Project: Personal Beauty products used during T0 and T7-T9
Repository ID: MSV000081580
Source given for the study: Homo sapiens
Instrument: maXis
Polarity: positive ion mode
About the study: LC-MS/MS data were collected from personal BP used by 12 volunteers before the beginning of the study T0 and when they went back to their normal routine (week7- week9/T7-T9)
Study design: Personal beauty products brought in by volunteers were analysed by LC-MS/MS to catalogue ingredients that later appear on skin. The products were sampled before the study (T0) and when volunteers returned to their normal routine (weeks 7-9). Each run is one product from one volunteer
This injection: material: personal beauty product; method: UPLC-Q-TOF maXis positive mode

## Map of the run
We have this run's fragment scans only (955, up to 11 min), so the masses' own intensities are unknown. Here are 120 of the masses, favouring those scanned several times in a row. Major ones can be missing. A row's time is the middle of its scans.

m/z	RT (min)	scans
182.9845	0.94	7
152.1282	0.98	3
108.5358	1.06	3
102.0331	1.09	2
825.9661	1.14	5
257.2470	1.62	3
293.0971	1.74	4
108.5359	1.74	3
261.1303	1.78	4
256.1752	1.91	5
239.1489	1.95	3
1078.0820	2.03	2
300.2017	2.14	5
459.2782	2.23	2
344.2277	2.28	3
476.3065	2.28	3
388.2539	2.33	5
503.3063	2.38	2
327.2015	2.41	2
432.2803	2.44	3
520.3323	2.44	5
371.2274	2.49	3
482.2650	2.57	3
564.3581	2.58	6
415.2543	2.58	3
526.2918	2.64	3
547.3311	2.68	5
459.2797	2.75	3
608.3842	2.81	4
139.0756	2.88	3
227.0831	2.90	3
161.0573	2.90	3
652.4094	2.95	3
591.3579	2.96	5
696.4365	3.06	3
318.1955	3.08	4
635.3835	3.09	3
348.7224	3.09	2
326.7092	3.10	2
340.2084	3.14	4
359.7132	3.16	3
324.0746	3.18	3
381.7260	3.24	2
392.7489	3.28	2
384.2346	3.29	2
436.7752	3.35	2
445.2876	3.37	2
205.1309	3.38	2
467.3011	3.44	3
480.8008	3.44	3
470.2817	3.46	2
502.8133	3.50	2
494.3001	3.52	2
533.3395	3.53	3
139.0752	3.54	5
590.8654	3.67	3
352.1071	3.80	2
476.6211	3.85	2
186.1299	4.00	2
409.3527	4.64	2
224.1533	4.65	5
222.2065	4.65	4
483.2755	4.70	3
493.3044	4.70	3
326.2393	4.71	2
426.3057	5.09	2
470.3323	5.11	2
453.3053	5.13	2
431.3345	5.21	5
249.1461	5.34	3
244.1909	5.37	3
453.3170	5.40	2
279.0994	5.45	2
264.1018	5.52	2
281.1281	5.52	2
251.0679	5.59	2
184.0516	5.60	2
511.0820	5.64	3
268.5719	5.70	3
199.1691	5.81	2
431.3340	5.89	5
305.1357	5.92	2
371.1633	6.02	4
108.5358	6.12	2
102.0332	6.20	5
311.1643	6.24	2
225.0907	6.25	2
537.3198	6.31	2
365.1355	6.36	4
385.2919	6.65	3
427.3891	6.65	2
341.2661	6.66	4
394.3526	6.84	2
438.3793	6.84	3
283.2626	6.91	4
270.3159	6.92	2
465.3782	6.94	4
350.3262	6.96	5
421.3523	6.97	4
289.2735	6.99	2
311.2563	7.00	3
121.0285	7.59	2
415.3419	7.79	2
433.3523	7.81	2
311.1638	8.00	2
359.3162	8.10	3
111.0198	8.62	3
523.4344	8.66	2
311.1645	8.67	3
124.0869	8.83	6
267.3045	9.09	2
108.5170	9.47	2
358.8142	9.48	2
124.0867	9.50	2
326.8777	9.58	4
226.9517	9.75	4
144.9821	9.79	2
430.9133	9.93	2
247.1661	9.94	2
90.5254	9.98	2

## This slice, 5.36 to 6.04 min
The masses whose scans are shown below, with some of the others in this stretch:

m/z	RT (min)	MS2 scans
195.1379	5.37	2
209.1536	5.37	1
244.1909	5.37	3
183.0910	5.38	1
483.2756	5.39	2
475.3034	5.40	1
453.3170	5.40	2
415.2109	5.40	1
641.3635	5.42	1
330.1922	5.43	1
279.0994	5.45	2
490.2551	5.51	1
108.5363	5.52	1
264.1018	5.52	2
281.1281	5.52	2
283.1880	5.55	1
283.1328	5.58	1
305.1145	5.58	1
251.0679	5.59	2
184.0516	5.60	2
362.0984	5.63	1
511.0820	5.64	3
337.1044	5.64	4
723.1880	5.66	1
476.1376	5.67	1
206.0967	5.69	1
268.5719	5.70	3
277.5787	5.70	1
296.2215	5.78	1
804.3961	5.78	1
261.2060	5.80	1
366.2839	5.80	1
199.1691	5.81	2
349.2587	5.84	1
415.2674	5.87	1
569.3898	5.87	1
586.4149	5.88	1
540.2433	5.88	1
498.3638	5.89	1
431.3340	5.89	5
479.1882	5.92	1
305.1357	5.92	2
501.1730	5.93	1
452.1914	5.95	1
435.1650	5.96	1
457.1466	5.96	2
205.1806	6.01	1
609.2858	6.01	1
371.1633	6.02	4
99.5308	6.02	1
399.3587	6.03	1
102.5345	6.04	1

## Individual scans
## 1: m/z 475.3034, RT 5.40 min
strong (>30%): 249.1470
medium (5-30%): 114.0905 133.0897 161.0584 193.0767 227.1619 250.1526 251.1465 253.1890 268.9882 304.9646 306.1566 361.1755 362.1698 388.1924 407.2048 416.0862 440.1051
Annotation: Ion formula probably C26H44NaO6+. Another ion of the same compound would help confirm this. Some main peaks are unassigned, so the spectrum may be mixed.

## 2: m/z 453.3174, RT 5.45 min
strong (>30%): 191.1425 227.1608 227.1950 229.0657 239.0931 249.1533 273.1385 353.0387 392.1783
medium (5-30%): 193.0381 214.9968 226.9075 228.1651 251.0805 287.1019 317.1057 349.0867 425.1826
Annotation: Ion formula probably C26H45O6+. This scan alone may not settle the call. Some main peaks are unassigned, so the spectrum may be mixed.

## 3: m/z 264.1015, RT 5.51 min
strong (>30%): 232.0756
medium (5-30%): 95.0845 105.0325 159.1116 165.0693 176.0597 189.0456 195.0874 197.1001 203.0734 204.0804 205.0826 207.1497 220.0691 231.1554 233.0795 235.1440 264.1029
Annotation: Ion C17H14NO2+, likely [M+H]+ of C17H13NO2; structure open. (p = 0.81).
Possible structures for C17H13NO2 [M+H]+ (probability):
methyl 2-cyano-3,3-diphenylprop-2-enoate, COC(=O)C(C#N)=C(c1ccccc1)c1ccccc1 (0.13)
not listed (0.87)
Fragment ions:
m/z 264.1029 C17H14NO2+ precursor
m/z 232.0756 C16H10NO+ loss of CH4O
m/z 204.0804 C15H10N+ loss of C2H4O2
m/z 165.0693 C13H9+ loss of C4H5NO2
m/z 105.0325 C7H5O+

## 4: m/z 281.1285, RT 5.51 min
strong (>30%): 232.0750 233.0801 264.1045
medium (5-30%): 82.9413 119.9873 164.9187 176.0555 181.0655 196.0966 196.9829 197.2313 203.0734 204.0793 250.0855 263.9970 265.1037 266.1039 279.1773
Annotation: Elutes with scan 3, and together they fit one molecule, C17H13NO2, as [M+H]+ there and [M+NH4]+ here. The ion is then C17H17N2O2+.

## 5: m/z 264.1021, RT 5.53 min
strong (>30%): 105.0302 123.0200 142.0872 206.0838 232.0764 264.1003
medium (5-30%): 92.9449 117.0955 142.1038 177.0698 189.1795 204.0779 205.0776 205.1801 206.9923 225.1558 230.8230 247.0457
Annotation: Ion formula probably C17H14NO2+. This scan alone may not settle the call. Some main peaks are unassigned, so the spectrum may be mixed.

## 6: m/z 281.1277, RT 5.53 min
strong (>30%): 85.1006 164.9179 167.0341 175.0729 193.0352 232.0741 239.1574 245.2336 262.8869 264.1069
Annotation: Elutes with scan 3, and together they fit one molecule, C17H13NO2, as [M+H]+ there and [M+NH4]+ here. The ion is then C17H17N2O2+.

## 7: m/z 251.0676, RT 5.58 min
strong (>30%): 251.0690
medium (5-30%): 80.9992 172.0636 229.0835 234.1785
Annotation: The ion is C14H12NaO3+. Another ion of the same compound would help confirm this.

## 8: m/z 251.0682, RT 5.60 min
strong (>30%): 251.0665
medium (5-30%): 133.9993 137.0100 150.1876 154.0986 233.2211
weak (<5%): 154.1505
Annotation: The ion is C14H12NaO3+. Another ion of the same compound would help confirm this.

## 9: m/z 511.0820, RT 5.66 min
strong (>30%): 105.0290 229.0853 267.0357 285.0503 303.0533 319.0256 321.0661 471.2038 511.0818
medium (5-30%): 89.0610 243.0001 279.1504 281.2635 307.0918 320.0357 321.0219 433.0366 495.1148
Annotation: Losses from the precursor: C6H6 to 433.0366. Fragments with one fitting formula: 89.0610 C4H9O2+.

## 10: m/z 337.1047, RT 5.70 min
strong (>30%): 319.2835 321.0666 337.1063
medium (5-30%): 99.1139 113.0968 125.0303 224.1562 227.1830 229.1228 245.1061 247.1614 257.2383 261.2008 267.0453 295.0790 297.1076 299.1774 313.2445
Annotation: The ion is C18H18NaO5+. Another ion of the same compound would help confirm this. Some main peaks are unassigned, so the spectrum may be mixed.

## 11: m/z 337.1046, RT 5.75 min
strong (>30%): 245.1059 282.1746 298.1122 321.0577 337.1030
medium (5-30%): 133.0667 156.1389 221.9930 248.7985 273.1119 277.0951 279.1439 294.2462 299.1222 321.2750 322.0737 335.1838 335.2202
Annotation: Ion formula probably C18H18NaO5+. Another ion of the same compound would help confirm this. Some main peaks are unassigned, so the spectrum may be mixed.

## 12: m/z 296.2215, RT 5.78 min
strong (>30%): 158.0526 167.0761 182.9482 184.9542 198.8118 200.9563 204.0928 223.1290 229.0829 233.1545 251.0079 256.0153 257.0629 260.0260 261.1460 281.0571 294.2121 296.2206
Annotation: Ion formula probably C17H30NO3+. This scan alone may not settle the call. Some main peaks are unassigned, so the spectrum may be mixed.

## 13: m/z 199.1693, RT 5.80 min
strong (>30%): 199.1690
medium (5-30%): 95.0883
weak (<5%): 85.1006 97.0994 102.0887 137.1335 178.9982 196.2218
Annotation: Ion formula probably C12H23O2+.

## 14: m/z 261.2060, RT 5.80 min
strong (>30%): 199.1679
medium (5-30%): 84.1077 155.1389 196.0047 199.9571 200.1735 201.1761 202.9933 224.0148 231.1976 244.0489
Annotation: [M+H]+ of C14H28O4; best candidate, uncertain: 2-(2-hydroxyethoxy)ethyl decanoate, CCCCCCCCCC(=O)OCCOCCO. (p = 0.60).
Possible structures for C14H28O4 [M+H]+ (probability):
2-(2-hydroxyethoxy)ethyl decanoate, CCCCCCCCCC(=O)OCCOCCO (0.60)
not listed (0.40)
Fragment ions:
m/z 199.1679 C12H23O2+ loss of C2H6O2

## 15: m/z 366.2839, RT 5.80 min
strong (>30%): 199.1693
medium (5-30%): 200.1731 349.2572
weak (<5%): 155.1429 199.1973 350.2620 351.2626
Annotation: Ion C18H40NO6+, likely [M+NH4]+ of C18H36O6; structure open. (p = 0.98). Class: Fatty Acyls.
Possible structures for C18H36O6 [M+NH4]+ (probability):
2-[2-[2-(2-hydroxyethoxy)ethoxy]ethoxy]ethyl decanoate, CCCCCCCCCC(=O)OCCOCCOCCOCCO (0.43)
not listed (0.57)
Fragment ions:
m/z 349.2572 C18H37O6+ loss of NH3
m/z 199.1693 C12H23O2+

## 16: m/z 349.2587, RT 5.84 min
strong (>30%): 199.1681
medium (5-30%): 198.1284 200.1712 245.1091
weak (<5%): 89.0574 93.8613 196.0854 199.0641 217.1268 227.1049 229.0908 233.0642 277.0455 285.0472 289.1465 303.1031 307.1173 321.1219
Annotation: Appears at about the same time as scan 15, and the two masses fit one molecule, C18H36O6, as [M+NH4]+ there and [M+H]+ here. So this ion is probably C18H37O6+.
Possible structures for C18H36O6 [M+H]+ (probability):
2-[2-[2-(2-hydroxyethoxy)ethoxy]ethoxy]ethyl decanoate, CCCCCCCCCC(=O)OCCOCCOCCOCCO (0.20)
12-[2-[2-(2-hydroxyethoxy)ethoxy]ethoxy]dodecanoic acid, O=C(O)CCCCCCCCCCCOCCOCCOCCO (0.11)
not listed (0.69)
Fragment ions:
m/z 199.1681 C12H23O2+

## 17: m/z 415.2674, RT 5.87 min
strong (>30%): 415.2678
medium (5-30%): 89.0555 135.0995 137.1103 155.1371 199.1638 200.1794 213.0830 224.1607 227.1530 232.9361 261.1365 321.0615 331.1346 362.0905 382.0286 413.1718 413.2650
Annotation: The ion is C20H40NaO7+. Another ion of the same compound would help confirm this.

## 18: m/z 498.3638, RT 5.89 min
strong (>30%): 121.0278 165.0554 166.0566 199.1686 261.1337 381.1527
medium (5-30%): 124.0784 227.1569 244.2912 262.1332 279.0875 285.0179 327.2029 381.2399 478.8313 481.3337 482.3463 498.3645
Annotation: The ion is C24H52NO9+. This scan alone may not settle the call. Some main peaks are unassigned, so the spectrum may be mixed.

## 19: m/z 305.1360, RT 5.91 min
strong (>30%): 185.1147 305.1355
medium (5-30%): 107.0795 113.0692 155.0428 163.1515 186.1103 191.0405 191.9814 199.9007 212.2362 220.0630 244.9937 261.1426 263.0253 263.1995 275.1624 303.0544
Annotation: Ion formula probably C17H21O5+. This scan alone may not settle the call. Some main peaks are unassigned, so the spectrum may be mixed.

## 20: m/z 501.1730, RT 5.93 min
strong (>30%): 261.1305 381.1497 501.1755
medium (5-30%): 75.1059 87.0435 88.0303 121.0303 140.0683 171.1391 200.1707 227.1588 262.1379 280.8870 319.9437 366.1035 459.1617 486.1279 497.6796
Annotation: Fragments with one fitting formula: 171.1391 C10H19O2+, 87.0435 C4H7O2+.

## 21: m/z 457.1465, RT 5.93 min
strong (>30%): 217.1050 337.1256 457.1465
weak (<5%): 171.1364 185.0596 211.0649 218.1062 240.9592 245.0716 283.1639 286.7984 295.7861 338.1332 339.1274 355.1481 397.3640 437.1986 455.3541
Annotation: Ranked ion formulas (unconfirmed): C19H25N2O11+ 0.20.

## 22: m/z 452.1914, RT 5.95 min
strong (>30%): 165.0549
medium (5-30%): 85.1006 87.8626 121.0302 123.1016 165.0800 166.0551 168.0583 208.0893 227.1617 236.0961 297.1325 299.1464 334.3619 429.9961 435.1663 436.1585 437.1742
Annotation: Losses from the precursor: NH3 to 435.1663. Fragments with one fitting formula: 85.1006 C6H13+.

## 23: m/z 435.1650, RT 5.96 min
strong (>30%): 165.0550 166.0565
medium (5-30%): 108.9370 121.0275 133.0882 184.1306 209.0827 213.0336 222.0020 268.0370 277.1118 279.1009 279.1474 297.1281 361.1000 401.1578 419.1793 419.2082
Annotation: Ion formula probably C23H23N4O5+. (p = 0.57).
Possible structures for C23H22N4O5 [M+H]+ (probability):
CCN(CCOC(=O)c1cccc(O)c1)c1ccc(N=Nc2ccc([N+](=O)[O-])cc2)cc1 (in silico) (0.16)
not listed (0.84)
Fragment ions:
m/z 279.1009 C18H15O3+
m/z 209.0827 C12H9N4+
m/z 165.0550 C9H9O3+
m/z 121.0275 C7H5O2+

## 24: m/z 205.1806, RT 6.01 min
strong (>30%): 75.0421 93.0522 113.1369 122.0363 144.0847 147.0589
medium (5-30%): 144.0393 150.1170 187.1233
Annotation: Ion formula probably C11H25O3+. Some main peaks are unassigned, so the spectrum may be mixed.

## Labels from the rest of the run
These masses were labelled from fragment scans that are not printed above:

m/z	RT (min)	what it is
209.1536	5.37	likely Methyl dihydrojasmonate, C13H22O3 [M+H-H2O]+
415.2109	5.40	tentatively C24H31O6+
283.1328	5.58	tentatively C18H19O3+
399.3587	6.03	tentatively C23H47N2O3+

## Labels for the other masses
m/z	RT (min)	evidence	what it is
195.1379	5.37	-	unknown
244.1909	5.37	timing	probably [M+NH4]+ of the molecule that gives 209.1536 (likely Methyl dihydrojasmonate)
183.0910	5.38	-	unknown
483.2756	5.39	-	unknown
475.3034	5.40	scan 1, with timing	probably [2M+Na]+ of the molecule that gives 209.1536 (likely Methyl dihydrojasmonate)
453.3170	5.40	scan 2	tentatively C26H45O6+ (the spectrum may be mixed)
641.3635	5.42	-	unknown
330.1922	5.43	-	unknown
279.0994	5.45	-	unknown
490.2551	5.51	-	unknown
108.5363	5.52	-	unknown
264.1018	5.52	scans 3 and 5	probably C17H13NO2 [M+H]+
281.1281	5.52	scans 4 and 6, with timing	probably [M+NH4]+ of the molecule that gives 264.1018 (C17H13NO2)
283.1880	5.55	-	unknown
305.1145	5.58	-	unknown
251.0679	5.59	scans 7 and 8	probably C14H12NaO3+
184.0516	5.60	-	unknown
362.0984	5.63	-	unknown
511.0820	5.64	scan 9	unknown
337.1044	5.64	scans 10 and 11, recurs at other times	probably C18H18NaO5+ (the spectrum may be mixed) (perhaps background, or a peak's tail)
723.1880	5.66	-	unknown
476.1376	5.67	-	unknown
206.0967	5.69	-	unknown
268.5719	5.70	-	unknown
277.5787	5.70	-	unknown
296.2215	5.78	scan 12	tentatively C17H30NO3+ (the spectrum may be mixed)
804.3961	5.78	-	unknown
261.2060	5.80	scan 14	tentatively 2-(2-hydroxyethoxy)ethyl decanoate, C14H28O4 [M+H]+, usually a lab contaminant
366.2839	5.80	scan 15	probably C18H36O6 [M+NH4]+
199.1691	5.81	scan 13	tentatively C12H23O2+
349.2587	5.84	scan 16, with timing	probably [M+H]+ of the molecule that gives 366.2839 (C18H36O6)
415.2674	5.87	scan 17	probably C20H40NaO7+
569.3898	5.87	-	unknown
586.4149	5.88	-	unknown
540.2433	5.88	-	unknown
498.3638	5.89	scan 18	probably C24H52NO9+ (the spectrum may be mixed)
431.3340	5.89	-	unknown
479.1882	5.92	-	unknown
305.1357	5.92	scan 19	tentatively C17H21O5+ (the spectrum may be mixed)
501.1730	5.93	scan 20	unknown
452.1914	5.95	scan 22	unknown
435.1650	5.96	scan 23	tentatively C23H23N4O5+
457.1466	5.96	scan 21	unknown
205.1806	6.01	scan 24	tentatively C11H25O3+ (the spectrum may be mixed)
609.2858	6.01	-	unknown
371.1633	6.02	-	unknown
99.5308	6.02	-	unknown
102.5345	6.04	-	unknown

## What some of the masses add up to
- At 5.37 min, 3 masses probably come from one molecule, likely Methyl dihydrojasmonate (C13H22O3): 209.1536 [M+H-H2O]+, 244.1909 [M+NH4]+ and 475.3034 [2M+Na]+.
- At 5.52 min, 2 masses probably come from one molecule, C17H13NO2: 264.1018 [M+H]+ and 281.1281 [M+NH4]+.
- At 5.80 min, 2 masses probably come from one molecule, C18H36O6: 366.2839 [M+NH4]+ and 349.2587 [M+H]+.